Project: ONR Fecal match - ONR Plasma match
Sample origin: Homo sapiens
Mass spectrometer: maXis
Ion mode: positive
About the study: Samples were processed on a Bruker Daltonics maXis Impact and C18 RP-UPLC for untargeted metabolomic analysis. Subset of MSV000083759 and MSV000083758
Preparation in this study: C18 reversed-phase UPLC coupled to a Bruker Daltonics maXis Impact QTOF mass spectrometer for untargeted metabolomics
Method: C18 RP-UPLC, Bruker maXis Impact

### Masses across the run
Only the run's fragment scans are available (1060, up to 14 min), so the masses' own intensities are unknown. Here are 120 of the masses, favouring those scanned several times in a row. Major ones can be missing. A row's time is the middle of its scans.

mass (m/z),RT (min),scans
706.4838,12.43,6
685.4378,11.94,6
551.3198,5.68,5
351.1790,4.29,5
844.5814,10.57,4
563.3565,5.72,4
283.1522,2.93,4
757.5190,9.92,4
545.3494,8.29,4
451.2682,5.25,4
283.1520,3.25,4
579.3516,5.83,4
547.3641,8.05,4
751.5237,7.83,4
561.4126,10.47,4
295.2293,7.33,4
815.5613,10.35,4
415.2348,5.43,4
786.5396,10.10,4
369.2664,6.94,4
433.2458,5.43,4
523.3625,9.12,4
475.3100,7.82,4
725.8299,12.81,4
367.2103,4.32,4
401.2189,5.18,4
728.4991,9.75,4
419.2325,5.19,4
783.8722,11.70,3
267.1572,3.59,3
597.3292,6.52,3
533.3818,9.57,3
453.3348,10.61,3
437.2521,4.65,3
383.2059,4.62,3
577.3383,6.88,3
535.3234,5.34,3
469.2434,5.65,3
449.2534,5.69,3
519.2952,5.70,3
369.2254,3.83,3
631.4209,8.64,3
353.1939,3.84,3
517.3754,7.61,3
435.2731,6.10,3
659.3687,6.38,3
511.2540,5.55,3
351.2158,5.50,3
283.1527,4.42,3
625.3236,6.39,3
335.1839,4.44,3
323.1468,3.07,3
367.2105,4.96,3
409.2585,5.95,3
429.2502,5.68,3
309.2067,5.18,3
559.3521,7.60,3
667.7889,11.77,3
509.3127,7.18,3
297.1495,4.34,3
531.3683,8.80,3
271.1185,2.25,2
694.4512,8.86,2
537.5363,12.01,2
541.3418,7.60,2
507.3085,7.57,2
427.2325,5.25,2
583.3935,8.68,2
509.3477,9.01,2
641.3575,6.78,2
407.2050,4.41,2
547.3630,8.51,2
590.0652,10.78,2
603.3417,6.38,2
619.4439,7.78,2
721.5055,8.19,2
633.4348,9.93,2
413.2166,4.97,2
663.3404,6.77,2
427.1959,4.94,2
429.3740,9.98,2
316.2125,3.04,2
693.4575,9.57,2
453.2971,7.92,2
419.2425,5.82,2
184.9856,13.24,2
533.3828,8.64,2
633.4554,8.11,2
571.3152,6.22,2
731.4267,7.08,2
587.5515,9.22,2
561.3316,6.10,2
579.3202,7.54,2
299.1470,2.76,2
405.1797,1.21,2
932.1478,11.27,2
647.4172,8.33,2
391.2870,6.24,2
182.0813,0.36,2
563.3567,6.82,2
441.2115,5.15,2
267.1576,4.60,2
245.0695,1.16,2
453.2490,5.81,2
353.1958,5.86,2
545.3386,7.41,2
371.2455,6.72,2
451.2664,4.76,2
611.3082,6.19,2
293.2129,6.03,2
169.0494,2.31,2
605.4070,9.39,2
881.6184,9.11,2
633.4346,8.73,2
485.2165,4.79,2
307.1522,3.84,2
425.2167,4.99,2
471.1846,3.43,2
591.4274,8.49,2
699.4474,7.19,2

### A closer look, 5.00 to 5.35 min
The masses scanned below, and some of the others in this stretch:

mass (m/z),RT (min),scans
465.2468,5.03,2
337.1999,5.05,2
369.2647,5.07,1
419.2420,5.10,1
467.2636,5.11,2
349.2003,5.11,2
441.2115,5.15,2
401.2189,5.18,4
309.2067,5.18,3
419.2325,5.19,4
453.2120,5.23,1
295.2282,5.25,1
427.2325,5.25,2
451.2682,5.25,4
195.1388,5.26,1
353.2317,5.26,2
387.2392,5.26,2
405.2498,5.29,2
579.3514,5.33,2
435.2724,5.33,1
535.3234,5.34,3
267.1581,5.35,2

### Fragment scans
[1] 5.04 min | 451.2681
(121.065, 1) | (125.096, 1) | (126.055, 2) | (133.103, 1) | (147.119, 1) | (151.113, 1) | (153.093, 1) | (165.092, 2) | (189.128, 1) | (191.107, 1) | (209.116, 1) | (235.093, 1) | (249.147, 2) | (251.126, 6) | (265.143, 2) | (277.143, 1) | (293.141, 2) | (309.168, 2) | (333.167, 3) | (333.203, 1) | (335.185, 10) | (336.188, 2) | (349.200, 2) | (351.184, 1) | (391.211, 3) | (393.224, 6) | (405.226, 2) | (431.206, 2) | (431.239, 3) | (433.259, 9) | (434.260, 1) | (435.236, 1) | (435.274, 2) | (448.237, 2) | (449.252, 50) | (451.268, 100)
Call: Ion formula probably C23H40NaO7+.

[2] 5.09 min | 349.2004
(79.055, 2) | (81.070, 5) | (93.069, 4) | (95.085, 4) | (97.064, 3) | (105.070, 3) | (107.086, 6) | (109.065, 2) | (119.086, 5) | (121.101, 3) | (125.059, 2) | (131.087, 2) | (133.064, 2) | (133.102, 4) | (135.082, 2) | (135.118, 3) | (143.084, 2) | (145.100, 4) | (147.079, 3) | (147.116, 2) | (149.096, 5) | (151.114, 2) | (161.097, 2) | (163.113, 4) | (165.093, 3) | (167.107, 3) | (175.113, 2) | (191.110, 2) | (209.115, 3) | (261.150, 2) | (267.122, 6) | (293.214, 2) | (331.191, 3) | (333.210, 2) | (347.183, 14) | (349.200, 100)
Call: Ion formula probably C20H29O5+. A better scan would help confirm this. Estimated probability 0.83.
Peaks: m/z 349.200 precursor; m/z 331.191 C20H27O4+ (loss of H2O); m/z 293.214 C18H29O3+ (loss of C2O2); m/z 267.122 C14H19O5+ (loss of C6H10); m/z 261.150 C16H21O3+ (loss of C4H8O2); m/z 175.113 C12H15O+; m/z 167.107 C10H15O2+; m/z 165.093 C10H13O2+; m/z 163.113 C11H15O+; m/z 161.097 C11H13O+; m/z 151.114 C10H15O+; m/z 149.096 C10H13O+; m/z 147.116 C11H15+; m/z 147.079 C10H11O+; m/z 145.100 C11H13+; m/z 143.084 C11H11+; m/z 135.118 C10H15+; m/z 135.082 C9H11O+; m/z 133.102 C10H13+; m/z 133.064 C9H9O+; m/z 131.087 C10H11+; m/z 125.059 C7H9O2+; m/z 121.101 C9H13+; m/z 119.086 C9H11+; m/z 109.065 C7H9O+; m/z 107.086 C8H11+; m/z 105.070 C8H9+; m/z 97.064 C6H9O+; m/z 95.085 C7H11+; m/z 93.069 C7H9+; m/z 81.070 C6H9+; m/z 79.055 C6H7+

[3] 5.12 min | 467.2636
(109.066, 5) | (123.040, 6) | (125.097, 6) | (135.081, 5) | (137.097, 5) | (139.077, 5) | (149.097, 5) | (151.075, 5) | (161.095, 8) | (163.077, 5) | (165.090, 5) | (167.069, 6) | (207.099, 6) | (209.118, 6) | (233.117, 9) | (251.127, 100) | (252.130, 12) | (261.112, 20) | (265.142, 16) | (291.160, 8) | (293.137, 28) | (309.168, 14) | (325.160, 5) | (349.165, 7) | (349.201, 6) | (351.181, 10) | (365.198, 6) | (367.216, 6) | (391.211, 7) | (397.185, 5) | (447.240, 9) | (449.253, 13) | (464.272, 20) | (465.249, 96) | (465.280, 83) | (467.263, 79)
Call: Likely formula C23H40O8 ([M+Na]+, ion C23H40NaO8+).

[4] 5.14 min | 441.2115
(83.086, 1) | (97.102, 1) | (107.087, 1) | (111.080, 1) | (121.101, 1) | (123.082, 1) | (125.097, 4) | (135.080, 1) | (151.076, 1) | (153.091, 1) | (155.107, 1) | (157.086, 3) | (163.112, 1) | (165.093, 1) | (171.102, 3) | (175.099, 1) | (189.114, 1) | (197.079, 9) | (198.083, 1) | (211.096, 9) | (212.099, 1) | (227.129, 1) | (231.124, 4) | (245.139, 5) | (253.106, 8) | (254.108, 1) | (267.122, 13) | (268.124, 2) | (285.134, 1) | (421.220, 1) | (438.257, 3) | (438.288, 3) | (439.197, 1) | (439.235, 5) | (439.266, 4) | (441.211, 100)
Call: Ion formula probably C20H34NaO9+.
Peaks: m/z 441.211 precursor; m/z 189.114 C9H17O4+; m/z 175.099 C8H15O4+; m/z 165.093 C10H13O2+; m/z 157.086 C8H13O3+; m/z 155.107 C9H15O2+; m/z 151.076 C9H11O2+; m/z 125.097 C8H13O+; m/z 123.082 C8H11O+; m/z 107.087 C8H11+; m/z 97.102 C7H13+; m/z 83.086 C6H11+

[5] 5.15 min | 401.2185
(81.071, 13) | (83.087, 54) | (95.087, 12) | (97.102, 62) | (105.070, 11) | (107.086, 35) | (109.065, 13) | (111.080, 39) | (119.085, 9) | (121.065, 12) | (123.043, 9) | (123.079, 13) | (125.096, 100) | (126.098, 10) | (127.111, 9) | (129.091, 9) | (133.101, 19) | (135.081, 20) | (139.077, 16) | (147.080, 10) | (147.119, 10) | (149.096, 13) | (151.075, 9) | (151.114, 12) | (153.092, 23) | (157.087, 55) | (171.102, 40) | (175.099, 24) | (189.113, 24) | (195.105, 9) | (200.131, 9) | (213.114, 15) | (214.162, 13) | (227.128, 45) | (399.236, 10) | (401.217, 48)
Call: Composition C20H33O8+; not identified further. Estimated probability 0.96.
Peaks: m/z 401.217 precursor; m/z 227.128 C12H19O4+; m/z 213.114 C11H17O4+; m/z 189.113 C9H17O4+; m/z 171.102 C9H15O3+; m/z 157.087 C8H13O3+; m/z 153.092 C9H13O2+; m/z 151.114 C10H15O+; m/z 151.075 C9H11O2+; m/z 149.096 C10H13O+; m/z 147.119 C11H15+; m/z 147.080 C10H11O+; m/z 139.077 C8H11O2+; m/z 135.081 C9H11O+; m/z 133.101 C10H13+; m/z 129.091 C7H13O2+; m/z 127.111 C8H15O+; m/z 125.096 C8H13O+; m/z 123.043 C7H7O2+; m/z 121.065 C8H9O+; m/z 119.085 C9H11+; m/z 111.080 C7H11O+; m/z 109.065 C7H9O+; m/z 107.086 C8H11+; m/z 105.070 C8H9+; m/z 97.102 C7H13+; m/z 95.087 C7H11+; m/z 83.087 C6H11+; m/z 81.071 C6H9+

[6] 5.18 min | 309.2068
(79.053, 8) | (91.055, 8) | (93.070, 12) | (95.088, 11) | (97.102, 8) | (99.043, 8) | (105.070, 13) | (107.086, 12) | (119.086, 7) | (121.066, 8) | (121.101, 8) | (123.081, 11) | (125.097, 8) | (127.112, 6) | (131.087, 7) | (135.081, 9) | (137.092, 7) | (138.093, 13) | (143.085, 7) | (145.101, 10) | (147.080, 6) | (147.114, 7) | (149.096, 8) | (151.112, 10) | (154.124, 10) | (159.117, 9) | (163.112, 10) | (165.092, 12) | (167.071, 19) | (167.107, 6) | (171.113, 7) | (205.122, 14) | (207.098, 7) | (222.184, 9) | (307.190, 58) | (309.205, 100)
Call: Ion formula probably C18H29O4+. Estimated probability 0.61.
Peaks: m/z 309.205 precursor; m/z 205.122 C13H17O2+; m/z 167.107 C10H15O2+; m/z 167.071 C9H11O3+; m/z 165.092 C10H13O2+; m/z 163.112 C11H15O+; m/z 159.117 C12H15+; m/z 151.112 C10H15O+; m/z 149.096 C10H13O+; m/z 147.080 C10H11O+; m/z 145.101 C11H13+; m/z 143.085 C11H11+; m/z 135.081 C9H11O+; m/z 131.087 C10H11+; m/z 127.112 C8H15O+; m/z 125.097 C8H13O+; m/z 123.081 C8H11O+; m/z 121.101 C9H13+; m/z 121.066 C8H9O+; m/z 119.086 C9H11+; m/z 107.086 C8H11+; m/z 105.070 C8H9+; m/z 99.043 C5H7O2+; m/z 97.102 C7H13+; m/z 95.088 C7H11+; m/z 93.070 C7H9+; m/z 91.055 C7H7+; m/z 79.053 C6H7+

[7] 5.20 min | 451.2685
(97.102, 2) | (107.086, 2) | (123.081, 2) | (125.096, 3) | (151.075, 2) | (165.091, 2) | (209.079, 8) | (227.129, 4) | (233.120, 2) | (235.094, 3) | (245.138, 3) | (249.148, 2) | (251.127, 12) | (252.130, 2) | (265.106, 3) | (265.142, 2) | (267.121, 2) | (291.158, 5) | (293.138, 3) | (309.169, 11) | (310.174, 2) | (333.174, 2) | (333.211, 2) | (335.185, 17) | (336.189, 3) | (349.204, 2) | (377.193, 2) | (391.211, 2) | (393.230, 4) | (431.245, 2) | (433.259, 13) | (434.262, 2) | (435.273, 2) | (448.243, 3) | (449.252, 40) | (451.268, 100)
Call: Ion formula probably C23H40NaO7+. Estimated probability 0.59.
Peaks: m/z 451.268 precursor; m/z 433.259 C23H38NaO6+ (loss of H2O); m/z 391.211 C20H32NaO6+ (loss of C3H8O); m/z 377.193 C19H30NaO6+ (loss of C4H10O); m/z 349.204 C20H29O5+; m/z 335.185 C17H28NaO5+; m/z 333.211 C20H29O4+; m/z 293.138 C14H22NaO5+; m/z 291.158 C15H24NaO4+; m/z 265.106 C12H18NaO5+; m/z 235.094 C11H16NaO4+; m/z 233.120 C14H17O3+; m/z 209.079 C9H14NaO4+; m/z 165.091 C10H13O2+; m/z 123.081 C8H11O+; m/z 107.086 C8H11+

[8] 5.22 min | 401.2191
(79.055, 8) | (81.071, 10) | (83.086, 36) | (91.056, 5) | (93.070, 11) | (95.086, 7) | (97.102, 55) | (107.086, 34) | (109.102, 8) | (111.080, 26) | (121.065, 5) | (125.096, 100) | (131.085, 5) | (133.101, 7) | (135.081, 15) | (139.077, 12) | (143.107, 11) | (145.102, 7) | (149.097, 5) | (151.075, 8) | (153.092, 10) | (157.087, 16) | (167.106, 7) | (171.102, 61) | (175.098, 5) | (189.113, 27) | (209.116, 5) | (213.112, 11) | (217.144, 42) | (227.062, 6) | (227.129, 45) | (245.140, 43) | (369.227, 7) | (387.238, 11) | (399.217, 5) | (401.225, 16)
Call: Ion formula probably C20H33O8+. Estimated probability 0.78.
Peaks: m/z 245.140 C12H21O5+; m/z 227.129 C12H19O4+; m/z 217.144 C11H21O4+; m/z 213.112 C11H17O4+; m/z 209.116 C12H17O3+; m/z 189.113 C9H17O4+; m/z 175.098 C8H15O4+; m/z 171.102 C9H15O3+; m/z 167.106 C10H15O2+; m/z 157.087 C8H13O3+; m/z 153.092 C9H13O2+; m/z 151.075 C9H11O2+; m/z 149.097 C10H13O+; m/z 145.102 C11H13+; m/z 143.107 C8H15O2+; m/z 139.077 C8H11O2+; m/z 135.081 C9H11O+; m/z 133.101 C10H13+; m/z 131.085 C10H11+; m/z 125.096 C8H13O+; m/z 121.065 C8H9O+; m/z 111.080 C7H11O+; m/z 109.102 C8H13+; m/z 107.086 C8H11+; m/z 97.102 C7H13+; m/z 95.086 C7H11+; m/z 93.070 C7H9+; m/z 91.056 C7H7+; m/z 83.086 C6H11+; m/z 81.071 C6H9+; m/z 79.055 C6H7+

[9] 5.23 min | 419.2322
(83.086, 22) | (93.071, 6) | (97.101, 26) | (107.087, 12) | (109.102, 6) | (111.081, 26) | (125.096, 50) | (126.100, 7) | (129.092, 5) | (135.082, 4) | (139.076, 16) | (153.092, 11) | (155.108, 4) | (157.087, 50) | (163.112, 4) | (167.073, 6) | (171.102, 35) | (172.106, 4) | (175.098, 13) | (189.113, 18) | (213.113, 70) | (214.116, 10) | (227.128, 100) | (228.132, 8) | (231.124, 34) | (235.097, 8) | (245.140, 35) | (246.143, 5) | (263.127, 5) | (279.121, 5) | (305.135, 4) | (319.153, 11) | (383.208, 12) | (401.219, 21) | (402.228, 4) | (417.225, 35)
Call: Ion formula probably C20H35O9+.
Peaks: m/z 401.219 C20H33O8+ (loss of H2O); m/z 383.208 C20H31O7+ (loss of 2 H2O); m/z 319.153 C18H23O5+; m/z 245.140 C12H21O5+; m/z 231.124 C11H19O5+; m/z 227.128 C12H19O4+; m/z 213.113 C11H17O4+; m/z 189.113 C9H17O4+; m/z 175.098 C8H15O4+; m/z 171.102 C9H15O3+; m/z 167.073 C9H11O3+; m/z 163.112 C11H15O+; m/z 157.087 C8H13O3+; m/z 155.108 C9H15O2+; m/z 153.092 C9H13O2+; m/z 139.076 C8H11O2+; m/z 135.082 C9H11O+; m/z 129.092 C7H13O2+; m/z 125.096 C8H13O+; m/z 111.081 C7H11O+; m/z 109.102 C8H13+; m/z 107.087 C8H11+; m/z 97.101 C7H13+; m/z 93.071 C7H9+; m/z 83.086 C6H11+

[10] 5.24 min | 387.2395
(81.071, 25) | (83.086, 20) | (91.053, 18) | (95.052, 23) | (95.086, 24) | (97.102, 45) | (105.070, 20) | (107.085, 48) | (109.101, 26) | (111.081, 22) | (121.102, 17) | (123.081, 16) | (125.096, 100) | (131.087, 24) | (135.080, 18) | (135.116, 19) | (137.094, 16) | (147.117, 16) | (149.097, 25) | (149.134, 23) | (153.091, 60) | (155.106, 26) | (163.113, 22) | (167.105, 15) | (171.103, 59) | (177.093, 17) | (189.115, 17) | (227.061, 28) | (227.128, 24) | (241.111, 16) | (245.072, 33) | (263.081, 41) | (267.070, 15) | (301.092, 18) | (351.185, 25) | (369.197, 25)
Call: Ion formula probably C20H35O7+. A better scan would help confirm this. Estimated probability 0.61.
Peaks: m/z 241.111 C12H17O5+; m/z 227.128 C12H19O4+; m/z 189.115 C9H17O4+; m/z 177.093 C11H13O2+; m/z 171.103 C9H15O3+; m/z 163.113 C11H15O+; m/z 155.106 C9H15O2+; m/z 153.091 C9H13O2+; m/z 149.134 C11H17+; m/z 149.097 C10H13O+; m/z 147.117 C11H15+; m/z 135.116 C10H15+; m/z 135.080 C9H11O+; m/z 131.087 C10H11+; m/z 125.096 C8H13O+; m/z 123.081 C8H11O+; m/z 121.102 C9H13+; m/z 111.081 C7H11O+; m/z 109.101 C8H13+; m/z 107.085 C8H11+; m/z 105.070 C8H9+; m/z 97.102 C7H13+; m/z 95.086 C7H11+; m/z 83.086 C6H11+; m/z 81.071 C6H9+

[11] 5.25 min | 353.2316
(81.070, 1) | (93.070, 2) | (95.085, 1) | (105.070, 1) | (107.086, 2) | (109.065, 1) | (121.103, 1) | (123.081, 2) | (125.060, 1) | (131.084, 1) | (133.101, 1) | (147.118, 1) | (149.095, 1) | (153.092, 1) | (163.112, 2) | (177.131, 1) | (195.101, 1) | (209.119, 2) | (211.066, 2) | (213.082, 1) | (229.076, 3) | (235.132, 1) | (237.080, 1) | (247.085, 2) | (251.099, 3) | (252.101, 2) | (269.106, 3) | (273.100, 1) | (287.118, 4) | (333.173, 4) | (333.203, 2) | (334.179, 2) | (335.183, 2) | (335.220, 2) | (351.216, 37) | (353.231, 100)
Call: Composition C18H34NaO5+; not identified further.

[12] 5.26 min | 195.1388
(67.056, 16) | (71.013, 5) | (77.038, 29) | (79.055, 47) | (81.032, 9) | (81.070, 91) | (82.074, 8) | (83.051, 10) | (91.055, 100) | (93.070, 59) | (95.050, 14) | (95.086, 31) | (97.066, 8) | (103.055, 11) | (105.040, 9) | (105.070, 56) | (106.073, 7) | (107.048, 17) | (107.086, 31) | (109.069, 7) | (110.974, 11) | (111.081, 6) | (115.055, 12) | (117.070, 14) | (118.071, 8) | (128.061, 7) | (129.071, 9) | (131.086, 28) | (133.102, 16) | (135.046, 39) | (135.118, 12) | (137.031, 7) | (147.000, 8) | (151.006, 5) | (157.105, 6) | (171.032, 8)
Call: Composition C12H19O2+; not identified further. Estimated probability 1.00.
Peaks: m/z 135.118 C10H15+ (loss of C2H4O2); m/z 133.102 C10H13+ (loss of C2H6O2); m/z 131.086 C10H11+; m/z 129.071 C10H9+; m/z 117.070 C9H9+; m/z 115.055 C9H7+; m/z 111.081 C7H11O+ (loss of C5H8O); m/z 107.086 C8H11+ (loss of C4H8O2); m/z 107.048 C7H7O+ (loss of C5H12O); m/z 105.070 C8H9+ (loss of C4H10O2); m/z 103.055 C8H7+; m/z 97.066 C6H9O+ (loss of C6H10O); m/z 95.086 C7H11+; m/z 95.050 C6H7O+; m/z 93.070 C7H9+; m/z 91.055 C7H7+; m/z 83.051 C5H7O+; m/z 81.070 C6H9+; m/z 81.032 C5H5O+; m/z 79.055 C6H7+; m/z 77.038 C6H5+; m/z 71.013 C3H3O2+; m/z 67.056 C5H7+

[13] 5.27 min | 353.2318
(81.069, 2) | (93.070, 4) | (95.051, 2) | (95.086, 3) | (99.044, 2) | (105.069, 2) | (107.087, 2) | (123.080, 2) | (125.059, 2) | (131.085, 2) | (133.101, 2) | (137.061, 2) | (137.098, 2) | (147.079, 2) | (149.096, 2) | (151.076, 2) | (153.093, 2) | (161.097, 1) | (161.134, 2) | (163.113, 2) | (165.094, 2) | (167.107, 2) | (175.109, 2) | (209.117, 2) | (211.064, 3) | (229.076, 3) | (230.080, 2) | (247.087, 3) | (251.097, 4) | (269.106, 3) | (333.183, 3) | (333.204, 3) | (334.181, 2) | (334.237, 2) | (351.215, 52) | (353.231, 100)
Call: Composition C18H34NaO5+; not identified further. A better scan would help confirm this.

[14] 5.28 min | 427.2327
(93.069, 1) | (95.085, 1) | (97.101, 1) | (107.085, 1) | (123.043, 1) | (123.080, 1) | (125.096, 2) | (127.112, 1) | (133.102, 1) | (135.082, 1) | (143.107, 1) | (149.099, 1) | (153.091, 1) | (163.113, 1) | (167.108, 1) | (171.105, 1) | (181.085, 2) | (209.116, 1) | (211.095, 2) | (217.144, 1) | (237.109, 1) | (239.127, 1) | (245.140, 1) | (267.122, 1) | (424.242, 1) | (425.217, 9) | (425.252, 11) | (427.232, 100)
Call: Composition C20H36NaO8+; not identified further. A better scan would help confirm this.

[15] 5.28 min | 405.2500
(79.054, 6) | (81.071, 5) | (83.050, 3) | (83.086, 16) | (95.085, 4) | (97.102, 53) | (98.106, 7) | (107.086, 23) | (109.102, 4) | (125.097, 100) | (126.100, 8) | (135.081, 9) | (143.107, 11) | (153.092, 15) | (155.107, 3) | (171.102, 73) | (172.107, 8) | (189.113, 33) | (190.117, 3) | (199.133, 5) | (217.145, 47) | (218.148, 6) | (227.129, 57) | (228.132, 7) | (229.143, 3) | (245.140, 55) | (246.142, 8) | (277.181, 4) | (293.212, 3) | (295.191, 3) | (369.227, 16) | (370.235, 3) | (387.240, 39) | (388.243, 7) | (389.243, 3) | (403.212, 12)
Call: Ion formula probably C20H37O8+.
Peaks: m/z 387.240 C20H35O7+ (loss of H2O); m/z 369.227 C20H33O6+ (loss of 2 H2O); m/z 245.140 C12H21O5+; m/z 227.129 C12H19O4+; m/z 217.145 C11H21O4+; m/z 199.133 C11H19O3+; m/z 189.113 C9H17O4+; m/z 171.102 C9H15O3+; m/z 153.092 C9H13O2+; m/z 143.107 C8H15O2+; m/z 135.081 C9H11O+; m/z 125.097 C8H13O+; m/z 109.102 C8H13+; m/z 107.086 C8H11+; m/z 97.102 C7H13+; m/z 95.085 C7H11+; m/z 83.086 C6H11+; m/z 81.071 C6H9+; m/z 79.054 C6H7+

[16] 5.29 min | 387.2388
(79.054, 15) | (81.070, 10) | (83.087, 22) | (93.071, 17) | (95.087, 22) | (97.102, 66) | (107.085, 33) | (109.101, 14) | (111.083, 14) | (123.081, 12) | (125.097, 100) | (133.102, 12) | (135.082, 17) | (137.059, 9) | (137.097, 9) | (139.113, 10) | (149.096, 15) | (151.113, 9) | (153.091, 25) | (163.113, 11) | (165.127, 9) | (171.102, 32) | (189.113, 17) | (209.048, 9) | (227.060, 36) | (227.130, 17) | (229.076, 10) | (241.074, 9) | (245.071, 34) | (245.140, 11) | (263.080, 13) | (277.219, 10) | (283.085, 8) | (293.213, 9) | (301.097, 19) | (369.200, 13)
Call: Composition C20H35O7+; not identified further. Estimated probability 0.94.
Peaks: m/z 293.213 C18H29O3+ (loss of C2H6O4); m/z 277.219 C18H29O2+; m/z 245.140 C12H21O5+; m/z 227.130 C12H19O4+; m/z 189.113 C9H17O4+; m/z 171.102 C9H15O3+; m/z 165.127 C11H17O+; m/z 163.113 C11H15O+; m/z 153.091 C9H13O2+; m/z 151.113 C10H15O+; m/z 149.096 C10H13O+; m/z 139.113 C9H15O+; m/z 137.097 C9H13O+; m/z 137.059 C8H9O2+; m/z 135.082 C9H11O+; m/z 133.102 C10H13+; m/z 125.097 C8H13O+; m/z 123.081 C8H11O+; m/z 111.083 C7H11O+; m/z 109.101 C8H13+; m/z 107.085 C8H11+; m/z 97.102 C7H13+; m/z 95.087 C7H11+; m/z 93.071 C7H9+; m/z 83.087 C6H11+; m/z 81.070 C6H9+; m/z 79.054 C6H7+

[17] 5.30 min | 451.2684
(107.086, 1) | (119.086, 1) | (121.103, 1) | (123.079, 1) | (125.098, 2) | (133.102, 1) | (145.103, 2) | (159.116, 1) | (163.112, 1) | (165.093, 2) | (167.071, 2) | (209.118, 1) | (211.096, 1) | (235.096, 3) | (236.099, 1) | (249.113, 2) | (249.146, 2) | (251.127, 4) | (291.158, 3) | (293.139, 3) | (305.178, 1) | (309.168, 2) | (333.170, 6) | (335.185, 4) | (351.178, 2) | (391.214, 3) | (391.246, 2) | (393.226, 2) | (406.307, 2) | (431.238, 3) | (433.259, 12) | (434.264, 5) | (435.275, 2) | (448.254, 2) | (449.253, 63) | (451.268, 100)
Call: Ion formula probably C23H40NaO7+. A better scan would help confirm this.

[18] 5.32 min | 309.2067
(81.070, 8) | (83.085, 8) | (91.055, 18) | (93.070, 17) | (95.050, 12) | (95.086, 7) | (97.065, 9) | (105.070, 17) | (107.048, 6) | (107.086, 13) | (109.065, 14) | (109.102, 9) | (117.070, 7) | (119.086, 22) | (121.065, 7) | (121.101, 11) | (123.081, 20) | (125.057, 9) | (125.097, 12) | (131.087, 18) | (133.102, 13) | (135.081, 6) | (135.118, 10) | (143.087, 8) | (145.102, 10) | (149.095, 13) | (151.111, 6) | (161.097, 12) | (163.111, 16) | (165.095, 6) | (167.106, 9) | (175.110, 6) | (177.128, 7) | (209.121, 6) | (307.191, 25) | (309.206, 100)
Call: Ion formula probably C18H29O4+. Estimated probability 0.52.
Peaks: m/z 309.206 precursor; m/z 177.128 C12H17O+; m/z 167.106 C10H15O2+; m/z 163.111 C11H15O+; m/z 161.097 C11H13O+; m/z 151.111 C10H15O+; m/z 149.095 C10H13O+; m/z 145.102 C11H13+; m/z 143.087 C11H11+; m/z 135.118 C10H15+; m/z 135.081 C9H11O+; m/z 133.102 C10H13+; m/z 131.087 C10H11+; m/z 125.097 C8H13O+; m/z 123.081 C8H11O+; m/z 121.101 C9H13+; m/z 121.065 C8H9O+; m/z 119.086 C9H11+; m/z 117.070 C9H9+; m/z 109.102 C8H13+; m/z 109.065 C7H9O+; m/z 107.086 C8H11+; m/z 107.048 C7H7O+; m/z 105.070 C8H9+; m/z 97.065 C6H9O+; m/z 95.086 C7H11+; m/z 95.050 C6H7O+; m/z 93.070 C7H9+; m/z 91.055 C7H7+; m/z 83.085 C6H11+; m/z 81.070 C6H9+

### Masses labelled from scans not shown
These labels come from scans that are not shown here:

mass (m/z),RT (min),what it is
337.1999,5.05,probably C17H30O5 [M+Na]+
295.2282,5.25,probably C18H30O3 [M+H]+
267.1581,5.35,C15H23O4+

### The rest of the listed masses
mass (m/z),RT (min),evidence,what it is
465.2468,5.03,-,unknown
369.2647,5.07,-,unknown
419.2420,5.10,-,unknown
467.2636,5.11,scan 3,probably C23H40O8 [M+Na]+
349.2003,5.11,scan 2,tentatively C20H29O5+
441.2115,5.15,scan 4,tentatively C20H34NaO9+
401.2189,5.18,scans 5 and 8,C20H33O8+
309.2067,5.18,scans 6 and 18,tentatively C18H29O4+
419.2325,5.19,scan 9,tentatively C20H35O9+
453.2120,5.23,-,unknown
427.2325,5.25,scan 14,probably C20H36NaO8+
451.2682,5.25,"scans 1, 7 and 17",tentatively C23H40NaO7+
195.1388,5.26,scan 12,C12H19O2+
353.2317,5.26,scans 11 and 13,probably C18H34NaO5+
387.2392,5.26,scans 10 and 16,tentatively C20H35O7+
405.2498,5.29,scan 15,tentatively C20H37O8+
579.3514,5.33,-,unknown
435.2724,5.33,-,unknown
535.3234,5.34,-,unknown